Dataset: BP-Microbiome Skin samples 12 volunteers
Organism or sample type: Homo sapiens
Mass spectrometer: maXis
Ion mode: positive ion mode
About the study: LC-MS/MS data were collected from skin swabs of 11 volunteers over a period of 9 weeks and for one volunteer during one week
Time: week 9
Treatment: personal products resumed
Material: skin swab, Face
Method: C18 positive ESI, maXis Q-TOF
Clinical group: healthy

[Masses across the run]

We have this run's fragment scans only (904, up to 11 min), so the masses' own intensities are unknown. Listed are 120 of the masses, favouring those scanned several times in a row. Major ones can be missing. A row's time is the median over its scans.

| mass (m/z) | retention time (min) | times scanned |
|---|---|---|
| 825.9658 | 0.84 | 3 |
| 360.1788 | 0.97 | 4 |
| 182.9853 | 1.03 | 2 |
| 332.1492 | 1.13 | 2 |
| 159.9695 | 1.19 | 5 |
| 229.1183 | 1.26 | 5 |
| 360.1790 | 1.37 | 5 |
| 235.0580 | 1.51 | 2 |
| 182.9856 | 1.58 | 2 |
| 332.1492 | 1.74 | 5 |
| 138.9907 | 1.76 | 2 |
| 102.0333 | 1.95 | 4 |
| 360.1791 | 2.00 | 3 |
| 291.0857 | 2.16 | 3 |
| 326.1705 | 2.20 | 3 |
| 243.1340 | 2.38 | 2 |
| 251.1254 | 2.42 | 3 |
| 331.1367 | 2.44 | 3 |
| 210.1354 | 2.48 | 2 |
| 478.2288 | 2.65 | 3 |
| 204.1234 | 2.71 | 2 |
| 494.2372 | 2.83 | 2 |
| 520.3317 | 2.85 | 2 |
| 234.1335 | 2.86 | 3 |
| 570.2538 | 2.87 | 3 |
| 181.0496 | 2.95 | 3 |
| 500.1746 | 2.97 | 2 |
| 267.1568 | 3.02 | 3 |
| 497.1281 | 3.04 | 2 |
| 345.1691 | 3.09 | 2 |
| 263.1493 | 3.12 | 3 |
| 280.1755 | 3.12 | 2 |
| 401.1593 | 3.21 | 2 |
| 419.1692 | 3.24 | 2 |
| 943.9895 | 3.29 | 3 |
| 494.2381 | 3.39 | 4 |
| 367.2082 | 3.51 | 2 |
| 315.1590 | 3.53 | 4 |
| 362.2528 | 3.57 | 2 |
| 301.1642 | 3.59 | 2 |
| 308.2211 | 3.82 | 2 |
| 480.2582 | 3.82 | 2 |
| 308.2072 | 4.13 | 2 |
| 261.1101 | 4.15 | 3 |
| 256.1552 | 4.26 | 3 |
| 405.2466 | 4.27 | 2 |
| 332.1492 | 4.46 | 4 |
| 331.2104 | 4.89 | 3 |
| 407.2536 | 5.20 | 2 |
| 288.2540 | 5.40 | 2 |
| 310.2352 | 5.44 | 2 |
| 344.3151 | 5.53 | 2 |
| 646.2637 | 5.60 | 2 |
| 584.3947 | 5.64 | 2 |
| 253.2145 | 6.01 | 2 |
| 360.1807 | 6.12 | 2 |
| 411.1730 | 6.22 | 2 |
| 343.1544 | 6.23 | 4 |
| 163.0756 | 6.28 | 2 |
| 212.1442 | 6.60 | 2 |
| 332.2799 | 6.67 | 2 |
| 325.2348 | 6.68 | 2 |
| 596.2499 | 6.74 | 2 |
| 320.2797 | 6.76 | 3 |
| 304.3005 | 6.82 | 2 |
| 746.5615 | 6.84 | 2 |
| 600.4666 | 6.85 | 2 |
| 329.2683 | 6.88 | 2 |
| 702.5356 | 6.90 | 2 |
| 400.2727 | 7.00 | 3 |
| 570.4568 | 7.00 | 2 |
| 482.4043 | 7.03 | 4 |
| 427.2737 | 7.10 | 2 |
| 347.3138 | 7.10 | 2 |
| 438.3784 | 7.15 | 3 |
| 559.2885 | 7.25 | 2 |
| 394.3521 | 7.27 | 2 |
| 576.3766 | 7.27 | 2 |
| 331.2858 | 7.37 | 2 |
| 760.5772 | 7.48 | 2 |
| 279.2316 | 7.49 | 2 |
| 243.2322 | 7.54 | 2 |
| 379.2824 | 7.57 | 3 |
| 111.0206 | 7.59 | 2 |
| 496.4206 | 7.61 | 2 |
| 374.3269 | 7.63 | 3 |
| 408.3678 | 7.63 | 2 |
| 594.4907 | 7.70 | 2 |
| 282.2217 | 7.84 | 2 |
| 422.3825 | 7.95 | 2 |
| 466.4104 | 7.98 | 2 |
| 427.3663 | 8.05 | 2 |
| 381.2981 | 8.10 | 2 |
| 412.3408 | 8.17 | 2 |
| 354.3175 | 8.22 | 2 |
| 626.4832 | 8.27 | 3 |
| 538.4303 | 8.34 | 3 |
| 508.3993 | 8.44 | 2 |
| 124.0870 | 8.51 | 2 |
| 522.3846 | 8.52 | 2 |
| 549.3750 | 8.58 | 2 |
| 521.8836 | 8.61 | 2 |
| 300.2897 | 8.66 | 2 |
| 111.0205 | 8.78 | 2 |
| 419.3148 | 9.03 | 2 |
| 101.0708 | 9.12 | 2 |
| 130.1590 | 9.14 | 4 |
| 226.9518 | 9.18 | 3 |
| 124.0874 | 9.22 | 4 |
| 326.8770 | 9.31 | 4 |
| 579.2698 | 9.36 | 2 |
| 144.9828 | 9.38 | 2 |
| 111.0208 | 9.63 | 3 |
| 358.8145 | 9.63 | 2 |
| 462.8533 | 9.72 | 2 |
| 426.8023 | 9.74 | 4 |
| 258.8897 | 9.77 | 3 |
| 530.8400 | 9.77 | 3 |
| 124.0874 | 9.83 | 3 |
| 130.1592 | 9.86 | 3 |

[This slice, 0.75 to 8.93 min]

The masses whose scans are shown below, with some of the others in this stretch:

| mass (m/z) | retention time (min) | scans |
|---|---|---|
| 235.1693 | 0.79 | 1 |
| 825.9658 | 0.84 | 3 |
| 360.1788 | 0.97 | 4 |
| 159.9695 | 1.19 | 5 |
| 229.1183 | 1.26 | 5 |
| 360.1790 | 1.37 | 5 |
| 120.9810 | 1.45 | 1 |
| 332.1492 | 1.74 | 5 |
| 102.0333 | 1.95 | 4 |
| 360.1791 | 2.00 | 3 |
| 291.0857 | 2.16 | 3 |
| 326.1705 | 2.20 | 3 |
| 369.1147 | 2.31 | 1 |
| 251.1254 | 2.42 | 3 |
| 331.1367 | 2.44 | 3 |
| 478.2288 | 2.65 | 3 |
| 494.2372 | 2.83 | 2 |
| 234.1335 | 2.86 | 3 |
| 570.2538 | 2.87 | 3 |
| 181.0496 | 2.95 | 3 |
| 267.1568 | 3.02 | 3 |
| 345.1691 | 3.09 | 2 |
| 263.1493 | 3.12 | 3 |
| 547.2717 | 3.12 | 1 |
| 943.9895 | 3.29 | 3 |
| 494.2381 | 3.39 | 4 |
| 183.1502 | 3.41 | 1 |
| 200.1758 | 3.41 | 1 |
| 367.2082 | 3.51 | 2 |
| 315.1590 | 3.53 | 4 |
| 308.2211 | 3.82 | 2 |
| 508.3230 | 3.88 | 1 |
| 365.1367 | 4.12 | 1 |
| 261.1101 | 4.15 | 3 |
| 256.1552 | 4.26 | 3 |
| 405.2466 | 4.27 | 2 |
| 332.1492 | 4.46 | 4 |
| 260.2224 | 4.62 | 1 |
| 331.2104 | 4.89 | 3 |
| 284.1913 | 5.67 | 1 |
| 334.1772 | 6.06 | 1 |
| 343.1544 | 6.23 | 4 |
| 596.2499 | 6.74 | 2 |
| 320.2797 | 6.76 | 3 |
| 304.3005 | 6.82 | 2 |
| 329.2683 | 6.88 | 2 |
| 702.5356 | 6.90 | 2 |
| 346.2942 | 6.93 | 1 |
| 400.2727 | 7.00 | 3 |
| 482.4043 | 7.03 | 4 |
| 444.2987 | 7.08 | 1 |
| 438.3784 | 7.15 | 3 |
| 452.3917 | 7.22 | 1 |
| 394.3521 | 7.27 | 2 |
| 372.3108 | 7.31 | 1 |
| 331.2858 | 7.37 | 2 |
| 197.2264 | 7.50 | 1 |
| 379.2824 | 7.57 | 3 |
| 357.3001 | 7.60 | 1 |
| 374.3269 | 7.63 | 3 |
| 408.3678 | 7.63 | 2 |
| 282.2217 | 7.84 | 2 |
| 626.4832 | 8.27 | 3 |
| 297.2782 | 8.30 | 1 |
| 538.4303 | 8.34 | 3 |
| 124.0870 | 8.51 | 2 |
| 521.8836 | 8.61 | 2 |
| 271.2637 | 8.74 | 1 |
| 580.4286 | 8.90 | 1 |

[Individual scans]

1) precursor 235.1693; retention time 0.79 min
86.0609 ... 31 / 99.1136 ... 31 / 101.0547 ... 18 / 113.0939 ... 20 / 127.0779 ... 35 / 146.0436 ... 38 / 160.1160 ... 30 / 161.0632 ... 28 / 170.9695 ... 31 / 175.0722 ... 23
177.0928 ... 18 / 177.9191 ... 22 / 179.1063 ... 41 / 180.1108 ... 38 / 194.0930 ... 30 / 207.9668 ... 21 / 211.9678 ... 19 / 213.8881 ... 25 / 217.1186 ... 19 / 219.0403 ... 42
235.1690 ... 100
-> Best ion formula, uncertain: C15H23O2+. The call may need more than this one scan. Much of the strong signal is not assigned to this ion.

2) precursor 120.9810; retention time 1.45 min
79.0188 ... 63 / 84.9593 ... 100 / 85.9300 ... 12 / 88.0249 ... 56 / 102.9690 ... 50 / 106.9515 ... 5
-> Precursor loses 2 H2O to 84.9593.

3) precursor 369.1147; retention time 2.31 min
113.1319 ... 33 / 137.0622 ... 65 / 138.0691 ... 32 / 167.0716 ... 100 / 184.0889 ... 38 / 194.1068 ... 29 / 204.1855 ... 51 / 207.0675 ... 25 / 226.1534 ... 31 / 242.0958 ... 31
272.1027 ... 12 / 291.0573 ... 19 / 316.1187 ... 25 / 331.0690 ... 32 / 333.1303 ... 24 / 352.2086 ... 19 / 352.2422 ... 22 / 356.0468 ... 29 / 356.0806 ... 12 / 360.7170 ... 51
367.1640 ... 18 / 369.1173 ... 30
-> Composition C15H22NaO9+; not identified further. This ion alone may not settle the call.

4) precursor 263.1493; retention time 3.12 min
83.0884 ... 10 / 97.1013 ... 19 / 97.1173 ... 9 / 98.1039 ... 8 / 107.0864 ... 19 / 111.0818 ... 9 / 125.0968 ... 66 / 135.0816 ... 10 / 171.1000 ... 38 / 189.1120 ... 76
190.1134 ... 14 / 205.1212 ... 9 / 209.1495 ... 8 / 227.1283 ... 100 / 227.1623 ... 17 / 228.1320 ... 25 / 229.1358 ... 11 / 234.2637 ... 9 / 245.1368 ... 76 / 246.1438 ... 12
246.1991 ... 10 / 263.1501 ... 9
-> Likely formula C12H22O6 ([M+H]+, ion C12H23O6+). Estimated probability 0.95. Likely class: Hydroxy acids and derivatives.
Peak formulas, by exact mass: 97.1013 C7H13+; 107.0864 C8H11+; 125.0968 C8H13O+; 135.0816 C9H11O+; 171.1000 C9H15O3+ (loss of C3H8O3); 189.1120 C9H17O4+ (loss of C3H6O2); 227.1283 C12H19O4+ (loss of 2 H2O); 245.1368 C12H21O5+ (loss of H2O); 263.1501 C12H23O6+ (precursor)

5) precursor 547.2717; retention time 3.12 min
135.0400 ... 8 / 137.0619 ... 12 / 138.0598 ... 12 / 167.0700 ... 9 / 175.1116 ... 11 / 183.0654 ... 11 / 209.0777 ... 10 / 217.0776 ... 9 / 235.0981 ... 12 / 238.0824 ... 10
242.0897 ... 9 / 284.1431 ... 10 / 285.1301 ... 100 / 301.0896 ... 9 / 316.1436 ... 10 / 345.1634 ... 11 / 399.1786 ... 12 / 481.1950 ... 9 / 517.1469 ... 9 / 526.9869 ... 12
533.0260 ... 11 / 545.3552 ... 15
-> Elutes with scan 4, and the two masses fit one molecule, C12H22O6, as [M+H]+ there and [2M+Na]+ here. That would make the ion C24H44NaO12+.
Peak formulas, by exact mass: 167.0700 C9H11O3+; 175.1116 C12H15O+; 183.0654 C9H11O4+; 209.0777 C9H14NaO4+; 235.0981 C13H15O4+; 285.1301 C12H22NaO6+; 301.0896 C11H18NaO8+

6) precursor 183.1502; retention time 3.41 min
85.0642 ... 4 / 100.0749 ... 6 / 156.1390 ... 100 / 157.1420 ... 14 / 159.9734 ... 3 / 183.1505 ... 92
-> Likely formula C10H18N2O ([M+H]+, ion C10H19N2O+). Estimated probability 0.98.
Peak formulas, by exact mass: 100.0749 C5H10NO+ (loss of C5H9N); 156.1390 C9H18NO+ (loss of HCN); 183.1505 C10H19N2O+ (precursor)

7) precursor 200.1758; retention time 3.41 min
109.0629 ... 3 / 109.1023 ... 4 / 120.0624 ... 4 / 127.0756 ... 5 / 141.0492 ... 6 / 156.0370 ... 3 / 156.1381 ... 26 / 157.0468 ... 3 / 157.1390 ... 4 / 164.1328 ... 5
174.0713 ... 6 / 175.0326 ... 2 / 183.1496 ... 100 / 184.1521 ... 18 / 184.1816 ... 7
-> Comes out with scan 6, and the two masses fit one molecule, C10H18N2O, as [M+H]+ there and [M+NH4]+ here. So this ion is probably C10H22N3O+.
Peak formulas, by exact mass: 156.1381 C9H18NO+ (loss of CH4N2); 183.1496 C10H19N2O+ (loss of NH3)
Structure candidates for C10H18N2O [M+NH4]+, most likely first: N-(1-cyano-2-methylpropyl)-2,2-dimethylpropanamide, CC(C)C(C#N)NC(=O)C(C)(C)C, p=0.15; N-(2-cyanobutan-2-yl)-2,2-dimethylpropanamide, CCC(C)(C#N)NC(=O)C(C)(C)C, p=0.10; N-(1-cyanobutyl)-2,2-dimethylpropanamide, CCCC(C#N)NC(=O)C(C)(C)C, p=0.06; N-(1-cyano-2-methylpropyl)-3-methylbutanamide, CC(C)CC(=O)NC(C#N)C(C)C, p=0.05; not listed, p=0.64

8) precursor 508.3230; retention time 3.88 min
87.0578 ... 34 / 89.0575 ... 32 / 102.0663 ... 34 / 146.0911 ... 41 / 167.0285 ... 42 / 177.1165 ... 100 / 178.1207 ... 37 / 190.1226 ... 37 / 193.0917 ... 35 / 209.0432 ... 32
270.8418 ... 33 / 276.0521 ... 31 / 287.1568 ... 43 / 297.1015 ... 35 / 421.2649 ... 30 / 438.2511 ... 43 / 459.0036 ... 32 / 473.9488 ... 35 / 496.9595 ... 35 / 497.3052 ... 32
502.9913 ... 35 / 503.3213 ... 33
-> By mass alone: 146.0911 C5H12N3O2+.

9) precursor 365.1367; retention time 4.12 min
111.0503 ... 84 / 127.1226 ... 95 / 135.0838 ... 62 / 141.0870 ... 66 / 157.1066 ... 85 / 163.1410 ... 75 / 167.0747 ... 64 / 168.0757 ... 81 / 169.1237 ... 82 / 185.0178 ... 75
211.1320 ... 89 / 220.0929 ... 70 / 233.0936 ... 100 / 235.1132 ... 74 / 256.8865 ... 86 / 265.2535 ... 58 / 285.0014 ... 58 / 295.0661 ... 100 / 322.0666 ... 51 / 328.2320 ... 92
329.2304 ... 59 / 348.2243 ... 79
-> Precursor loses C5H8O4 to 233.0936. By mass alone: 169.1237 C10H17O2+, 127.1226 C7H15N2+.

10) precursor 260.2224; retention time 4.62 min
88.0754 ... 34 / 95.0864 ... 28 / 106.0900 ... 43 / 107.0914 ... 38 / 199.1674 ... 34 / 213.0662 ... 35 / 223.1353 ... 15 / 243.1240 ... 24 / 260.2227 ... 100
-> Best ion formula, uncertain: C14H30NO3+.

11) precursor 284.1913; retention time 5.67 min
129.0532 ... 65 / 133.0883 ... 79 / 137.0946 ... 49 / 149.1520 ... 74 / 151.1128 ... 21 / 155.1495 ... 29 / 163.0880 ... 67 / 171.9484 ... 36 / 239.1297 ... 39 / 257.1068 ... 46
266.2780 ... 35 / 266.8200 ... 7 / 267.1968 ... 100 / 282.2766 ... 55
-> Precursor loses C5H7NO3 to 155.1495.

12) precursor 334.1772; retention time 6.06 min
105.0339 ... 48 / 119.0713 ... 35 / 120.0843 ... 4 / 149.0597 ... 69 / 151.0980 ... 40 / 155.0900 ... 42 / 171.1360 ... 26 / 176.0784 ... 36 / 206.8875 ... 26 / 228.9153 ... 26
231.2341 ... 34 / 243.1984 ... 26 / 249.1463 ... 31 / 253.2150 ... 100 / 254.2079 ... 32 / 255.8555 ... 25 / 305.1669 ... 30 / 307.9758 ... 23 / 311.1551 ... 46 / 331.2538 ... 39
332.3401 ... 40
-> Best ion formula, uncertain: C14H28N3O4S+. The call may need more than this one scan. Estimated probability 0.61.
Peak formulas, by exact mass: 105.0339 C7H5O+; 119.0713 C5H11O3+; 120.0843 C5H14NS+; 149.0597 C9H9O2+; 155.0900 C9H15S+

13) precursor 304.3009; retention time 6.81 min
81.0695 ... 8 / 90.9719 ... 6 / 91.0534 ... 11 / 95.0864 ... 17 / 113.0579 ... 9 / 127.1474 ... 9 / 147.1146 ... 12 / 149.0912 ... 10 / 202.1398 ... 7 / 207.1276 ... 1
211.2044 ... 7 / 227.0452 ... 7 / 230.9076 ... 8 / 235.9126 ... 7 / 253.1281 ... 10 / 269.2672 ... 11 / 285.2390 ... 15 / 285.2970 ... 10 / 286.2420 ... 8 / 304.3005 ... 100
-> By mass alone: 127.1474 C9H19+, 95.0864 C7H11+.

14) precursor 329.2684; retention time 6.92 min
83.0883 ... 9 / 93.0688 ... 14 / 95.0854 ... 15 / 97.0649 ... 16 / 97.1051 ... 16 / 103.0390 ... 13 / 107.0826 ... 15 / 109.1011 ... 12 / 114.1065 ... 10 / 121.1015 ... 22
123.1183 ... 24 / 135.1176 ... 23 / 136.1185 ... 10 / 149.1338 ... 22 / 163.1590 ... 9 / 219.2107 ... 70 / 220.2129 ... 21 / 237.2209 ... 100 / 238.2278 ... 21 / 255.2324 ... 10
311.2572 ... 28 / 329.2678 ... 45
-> Composition C19H37O4+; not identified further. Estimated probability 0.99.
Peak formulas, by exact mass: 93.0688 C7H9+; 95.0854 C7H11+; 97.0649 C6H9O+; 103.0390 C4H7O3+; 109.1011 C8H13+; 121.1015 C9H13+; 135.1176 C10H15+; 219.2107 C16H27+; 237.2209 C16H29O+ (loss of C3H8O3); 255.2324 C16H31O2+ (loss of C3H6O2); 311.2572 C19H35O3+ (loss of H2O); 329.2678 C19H37O4+ (precursor)

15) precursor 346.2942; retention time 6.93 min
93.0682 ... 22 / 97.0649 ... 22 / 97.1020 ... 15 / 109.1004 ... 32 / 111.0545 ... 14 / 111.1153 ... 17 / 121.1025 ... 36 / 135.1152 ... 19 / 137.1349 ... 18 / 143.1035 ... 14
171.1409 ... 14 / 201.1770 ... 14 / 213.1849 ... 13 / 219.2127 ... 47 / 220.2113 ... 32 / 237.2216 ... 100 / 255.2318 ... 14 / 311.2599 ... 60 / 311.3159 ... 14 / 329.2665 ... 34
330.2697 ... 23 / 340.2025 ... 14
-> A weak lead: MG 16:1, C19H36O4, [M+NH4]+. Estimated probability 0.57.
Peak formulas, by exact mass: 97.0649 C6H9O+; 97.1020 C7H13+; 109.1004 C8H13+; 111.1153 C8H15+; 121.1025 C9H13+; 135.1152 C10H15+; 213.1849 C13H25O2+; 237.2216 C16H29O+; 255.2318 C16H31O2+ (loss of C3H9NO2); 311.2599 C19H35O3+ (loss of H2O + NH3); 329.2665 C19H37O4+ (loss of NH3)

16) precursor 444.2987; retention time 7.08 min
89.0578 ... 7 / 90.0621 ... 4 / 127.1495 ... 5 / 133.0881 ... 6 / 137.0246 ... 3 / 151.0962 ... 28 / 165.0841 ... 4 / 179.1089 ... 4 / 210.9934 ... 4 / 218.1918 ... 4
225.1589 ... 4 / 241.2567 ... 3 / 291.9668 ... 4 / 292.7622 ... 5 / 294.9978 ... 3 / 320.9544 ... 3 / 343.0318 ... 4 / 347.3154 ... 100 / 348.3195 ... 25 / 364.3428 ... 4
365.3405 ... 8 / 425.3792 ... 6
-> Likely formula C20H42O7S ([M+NH4]+, ion C20H46NO7S+). Estimated probability 0.92. Likely class: Organic sulfuric acids and derivatives.
Peak formulas, by exact mass: 151.0962 C6H15O4+; 179.1089 C8H19O2S+; 347.3154 C20H43O4+ (loss of H3NO3S)
Structure candidates for C20H42O7S [M+NH4]+, most likely first: 2-[2-(2-tetradecoxyethoxy)ethoxy]ethyl hydrogen sulfate, CCCCCCCCCCCCCCOCCOCCOCCOS(=O)(=O)O, p=0.50; not listed, p=0.50

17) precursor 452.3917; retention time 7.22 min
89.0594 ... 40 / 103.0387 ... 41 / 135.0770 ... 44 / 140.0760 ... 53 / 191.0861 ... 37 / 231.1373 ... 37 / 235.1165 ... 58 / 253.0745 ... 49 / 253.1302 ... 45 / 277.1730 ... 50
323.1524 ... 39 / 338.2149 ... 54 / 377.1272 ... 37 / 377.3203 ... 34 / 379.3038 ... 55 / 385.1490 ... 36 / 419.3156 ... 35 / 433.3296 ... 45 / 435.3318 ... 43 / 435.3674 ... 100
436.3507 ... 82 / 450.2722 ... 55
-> Precursor loses NH3 to 435.3674. By mass alone: 103.0387 C4H7O3+, 89.0594 C4H9O2+. Possible markers: 89.0594 (polyethylene glycol unit).

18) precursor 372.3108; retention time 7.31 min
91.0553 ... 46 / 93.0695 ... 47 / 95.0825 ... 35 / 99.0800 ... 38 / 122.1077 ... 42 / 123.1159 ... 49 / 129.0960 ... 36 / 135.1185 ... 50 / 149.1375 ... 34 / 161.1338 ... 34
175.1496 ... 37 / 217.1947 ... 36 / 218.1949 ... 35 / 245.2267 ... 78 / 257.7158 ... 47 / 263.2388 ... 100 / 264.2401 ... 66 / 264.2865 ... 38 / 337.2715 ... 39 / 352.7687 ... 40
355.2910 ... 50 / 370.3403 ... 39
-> A weak lead: MG 18:2, C21H38O4, [M+NH4]+. Much of the strong signal is not assigned to this ion.

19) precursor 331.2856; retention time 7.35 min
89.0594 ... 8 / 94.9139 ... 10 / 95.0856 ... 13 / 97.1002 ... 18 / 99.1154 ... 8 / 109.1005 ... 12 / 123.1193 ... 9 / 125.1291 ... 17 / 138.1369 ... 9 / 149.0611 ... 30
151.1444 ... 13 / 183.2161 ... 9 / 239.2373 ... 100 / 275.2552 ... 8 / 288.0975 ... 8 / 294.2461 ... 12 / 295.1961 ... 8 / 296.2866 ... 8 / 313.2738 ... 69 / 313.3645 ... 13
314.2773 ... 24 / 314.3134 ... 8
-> Composition C19H39O4+; not identified further. Estimated probability 0.96.
Peak formulas, by exact mass: 95.0856 C7H11+; 97.1002 C7H13+; 99.1154 C7H15+; 109.1005 C8H13+; 239.2373 C16H31O+ (loss of C3H8O3); 275.2552 C16H35O3+ (loss of C3H4O); 313.2738 C19H37O3+ (loss of H2O)

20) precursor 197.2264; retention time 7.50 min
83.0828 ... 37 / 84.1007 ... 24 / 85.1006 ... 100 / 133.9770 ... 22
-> Composition C14H29+; not identified further. Estimated probability 1.00.
Peak formulas, by exact mass: 85.1006 C6H13+

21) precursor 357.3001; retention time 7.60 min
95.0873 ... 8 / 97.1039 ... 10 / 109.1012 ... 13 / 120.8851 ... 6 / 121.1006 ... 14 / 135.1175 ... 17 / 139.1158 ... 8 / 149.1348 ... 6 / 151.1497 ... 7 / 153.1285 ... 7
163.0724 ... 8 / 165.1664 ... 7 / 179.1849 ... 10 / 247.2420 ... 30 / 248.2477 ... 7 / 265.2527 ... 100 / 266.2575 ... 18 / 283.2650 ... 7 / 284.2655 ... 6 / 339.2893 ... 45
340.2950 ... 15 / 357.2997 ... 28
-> [M+H]+ of C21H40O4. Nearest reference: MG 18:1; the fit is partial.
Peak formulas, by exact mass: 109.1012 C8H13+; 121.1006 C9H13+; 135.1175 C10H15+; 153.1285 C10H17O+; 247.2420 C18H31+; 265.2527 C18H33O+ (loss of C3H8O3); 283.2650 C18H35O2+ (loss of C3H6O2); 339.2893 C21H39O3+ (loss of H2O); 357.2997 C21H41O4+ (precursor)

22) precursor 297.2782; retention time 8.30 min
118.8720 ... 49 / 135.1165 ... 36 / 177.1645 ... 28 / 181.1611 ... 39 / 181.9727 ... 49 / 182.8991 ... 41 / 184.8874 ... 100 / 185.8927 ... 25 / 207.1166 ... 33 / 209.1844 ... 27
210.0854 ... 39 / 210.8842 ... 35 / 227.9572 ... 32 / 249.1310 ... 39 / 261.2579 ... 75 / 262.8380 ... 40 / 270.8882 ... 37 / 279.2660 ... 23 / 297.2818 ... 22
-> Precursor loses H2O to 279.2660, 2 H2O to 261.2579.

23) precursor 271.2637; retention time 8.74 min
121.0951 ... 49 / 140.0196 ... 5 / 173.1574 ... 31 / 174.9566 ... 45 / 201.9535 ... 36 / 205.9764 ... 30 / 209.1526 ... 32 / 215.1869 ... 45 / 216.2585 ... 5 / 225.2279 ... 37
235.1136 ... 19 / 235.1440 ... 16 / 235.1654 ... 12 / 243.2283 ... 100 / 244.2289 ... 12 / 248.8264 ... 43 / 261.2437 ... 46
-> Best ion formula, uncertain: C17H35O2+. A better scan would help confirm this. Much of the strong signal is not assigned to this ion.

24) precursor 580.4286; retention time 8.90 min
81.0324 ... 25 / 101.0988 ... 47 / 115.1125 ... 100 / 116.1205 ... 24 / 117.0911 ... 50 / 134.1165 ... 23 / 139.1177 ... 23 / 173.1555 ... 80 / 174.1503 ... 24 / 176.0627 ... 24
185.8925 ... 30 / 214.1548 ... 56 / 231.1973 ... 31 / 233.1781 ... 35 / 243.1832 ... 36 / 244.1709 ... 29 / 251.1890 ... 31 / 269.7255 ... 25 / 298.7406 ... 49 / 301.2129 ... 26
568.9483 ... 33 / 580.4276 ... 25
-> By mass alone: 174.1503 C9H20NO2+, 134.1165 C6H16NO2+, 115.1125 C7H15O+.

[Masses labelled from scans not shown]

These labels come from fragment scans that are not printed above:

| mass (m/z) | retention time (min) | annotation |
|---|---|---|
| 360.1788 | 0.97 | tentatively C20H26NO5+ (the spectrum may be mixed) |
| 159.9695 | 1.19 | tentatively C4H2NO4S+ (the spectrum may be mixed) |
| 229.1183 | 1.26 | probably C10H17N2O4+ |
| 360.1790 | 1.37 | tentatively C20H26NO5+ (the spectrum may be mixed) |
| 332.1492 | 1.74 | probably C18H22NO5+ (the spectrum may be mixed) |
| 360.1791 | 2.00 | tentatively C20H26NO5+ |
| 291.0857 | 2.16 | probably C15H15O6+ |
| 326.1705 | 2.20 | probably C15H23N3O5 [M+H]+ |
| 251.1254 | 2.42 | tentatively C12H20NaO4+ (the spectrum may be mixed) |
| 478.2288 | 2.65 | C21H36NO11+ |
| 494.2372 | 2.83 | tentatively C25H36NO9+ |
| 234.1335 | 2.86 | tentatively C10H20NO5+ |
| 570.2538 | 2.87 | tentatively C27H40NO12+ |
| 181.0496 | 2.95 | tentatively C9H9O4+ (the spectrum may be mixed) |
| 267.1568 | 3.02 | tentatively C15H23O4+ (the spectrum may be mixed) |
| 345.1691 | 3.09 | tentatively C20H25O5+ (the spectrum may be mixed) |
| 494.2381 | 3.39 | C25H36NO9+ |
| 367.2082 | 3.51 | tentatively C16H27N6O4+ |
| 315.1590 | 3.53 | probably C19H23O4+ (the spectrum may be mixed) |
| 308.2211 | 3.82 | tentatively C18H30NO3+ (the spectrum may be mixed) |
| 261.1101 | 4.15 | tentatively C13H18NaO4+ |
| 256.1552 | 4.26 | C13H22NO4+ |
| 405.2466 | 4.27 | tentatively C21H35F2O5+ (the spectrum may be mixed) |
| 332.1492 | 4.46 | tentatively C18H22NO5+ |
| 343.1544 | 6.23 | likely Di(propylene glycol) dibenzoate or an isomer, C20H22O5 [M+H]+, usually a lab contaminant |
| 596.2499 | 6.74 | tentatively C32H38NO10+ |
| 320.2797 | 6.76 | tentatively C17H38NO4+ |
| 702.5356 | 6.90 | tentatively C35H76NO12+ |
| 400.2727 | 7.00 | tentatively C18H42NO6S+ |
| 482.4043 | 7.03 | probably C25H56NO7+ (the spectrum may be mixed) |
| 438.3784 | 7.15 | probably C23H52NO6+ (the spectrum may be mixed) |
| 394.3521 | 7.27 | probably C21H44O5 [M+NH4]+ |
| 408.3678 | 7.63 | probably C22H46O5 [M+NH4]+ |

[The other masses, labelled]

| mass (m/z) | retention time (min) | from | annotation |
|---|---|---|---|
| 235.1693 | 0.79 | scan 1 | tentatively C15H23O2+ (the spectrum may be mixed) |
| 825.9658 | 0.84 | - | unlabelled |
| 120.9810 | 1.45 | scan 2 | unlabelled |
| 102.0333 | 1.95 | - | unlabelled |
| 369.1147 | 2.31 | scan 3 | probably C15H22NaO9+ |
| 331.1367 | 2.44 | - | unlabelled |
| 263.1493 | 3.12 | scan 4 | probably C12H22O6 [M+H]+ |
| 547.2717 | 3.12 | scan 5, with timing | probably [2M+Na]+ of the molecule that gives 263.1493 (C12H22O6) |
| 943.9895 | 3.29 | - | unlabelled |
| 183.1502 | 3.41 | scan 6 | probably C10H18N2O [M+H]+ |
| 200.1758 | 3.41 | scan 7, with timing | probably [M+NH4]+ of the molecule that gives 183.1502 (C10H18N2O) |
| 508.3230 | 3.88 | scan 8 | unlabelled |
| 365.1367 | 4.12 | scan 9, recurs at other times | unlabelled (perhaps background, or a peak's tail) |
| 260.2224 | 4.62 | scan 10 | tentatively C14H30NO3+ |
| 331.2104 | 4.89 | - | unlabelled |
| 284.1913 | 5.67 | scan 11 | unlabelled |
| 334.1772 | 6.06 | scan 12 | tentatively C14H28N3O4S+ |
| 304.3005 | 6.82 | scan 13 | unlabelled |
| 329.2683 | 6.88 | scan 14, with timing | probably [M+H]+ of the molecule that gives 346.2942 (tentatively MG 16:1) |
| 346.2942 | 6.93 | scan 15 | tentatively MG 16:1, C19H36O4 [M+NH4]+ |
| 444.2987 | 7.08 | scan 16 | probably C20H42O7S [M+NH4]+ |
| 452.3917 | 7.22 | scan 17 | unlabelled |
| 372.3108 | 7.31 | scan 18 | tentatively MG 18:2, C21H38O4 [M+NH4]+ (the spectrum may be mixed) |
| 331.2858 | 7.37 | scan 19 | C19H39O4+ |
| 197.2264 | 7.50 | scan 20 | C14H29+ |
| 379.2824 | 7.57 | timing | probably [M+Na]+ of the molecule that gives 357.3001 (tentatively MG 18:1 or an isomer) |
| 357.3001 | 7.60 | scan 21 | tentatively MG 18:1 or an isomer, C21H40O4 [M+H]+ |
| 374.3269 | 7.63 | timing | probably [M+NH4]+ of the molecule that gives 357.3001 (tentatively MG 18:1 or an isomer) |
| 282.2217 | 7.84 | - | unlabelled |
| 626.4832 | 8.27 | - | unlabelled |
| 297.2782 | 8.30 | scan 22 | unlabelled |
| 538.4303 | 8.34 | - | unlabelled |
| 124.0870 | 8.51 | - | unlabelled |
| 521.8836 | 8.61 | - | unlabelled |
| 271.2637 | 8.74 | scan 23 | tentatively C17H35O2+ (the spectrum may be mixed) |
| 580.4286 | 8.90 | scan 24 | unlabelled |

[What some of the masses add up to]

- At 3.12 min, 2 masses probably come from one molecule, C12H22O6: 263.1493 [M+H]+ and 547.2717 [2M+Na]+.
- At 3.41 min, 2 masses probably come from one molecule, C10H18N2O: 183.1502 [M+H]+ and 200.1758 [M+NH4]+.
- At 6.93 min, 2 masses probably come from one molecule, tentatively MG 16:1 (C19H36O4): 346.2942 [M+NH4]+ and 329.2683 [M+H]+.
- At 7.60 min, 3 masses probably come from one molecule, tentatively MG 18:1 or an isomer (C21H40O4): 357.3001 [M+H]+, 379.2824 [M+Na]+ and 374.3269 [M+NH4]+.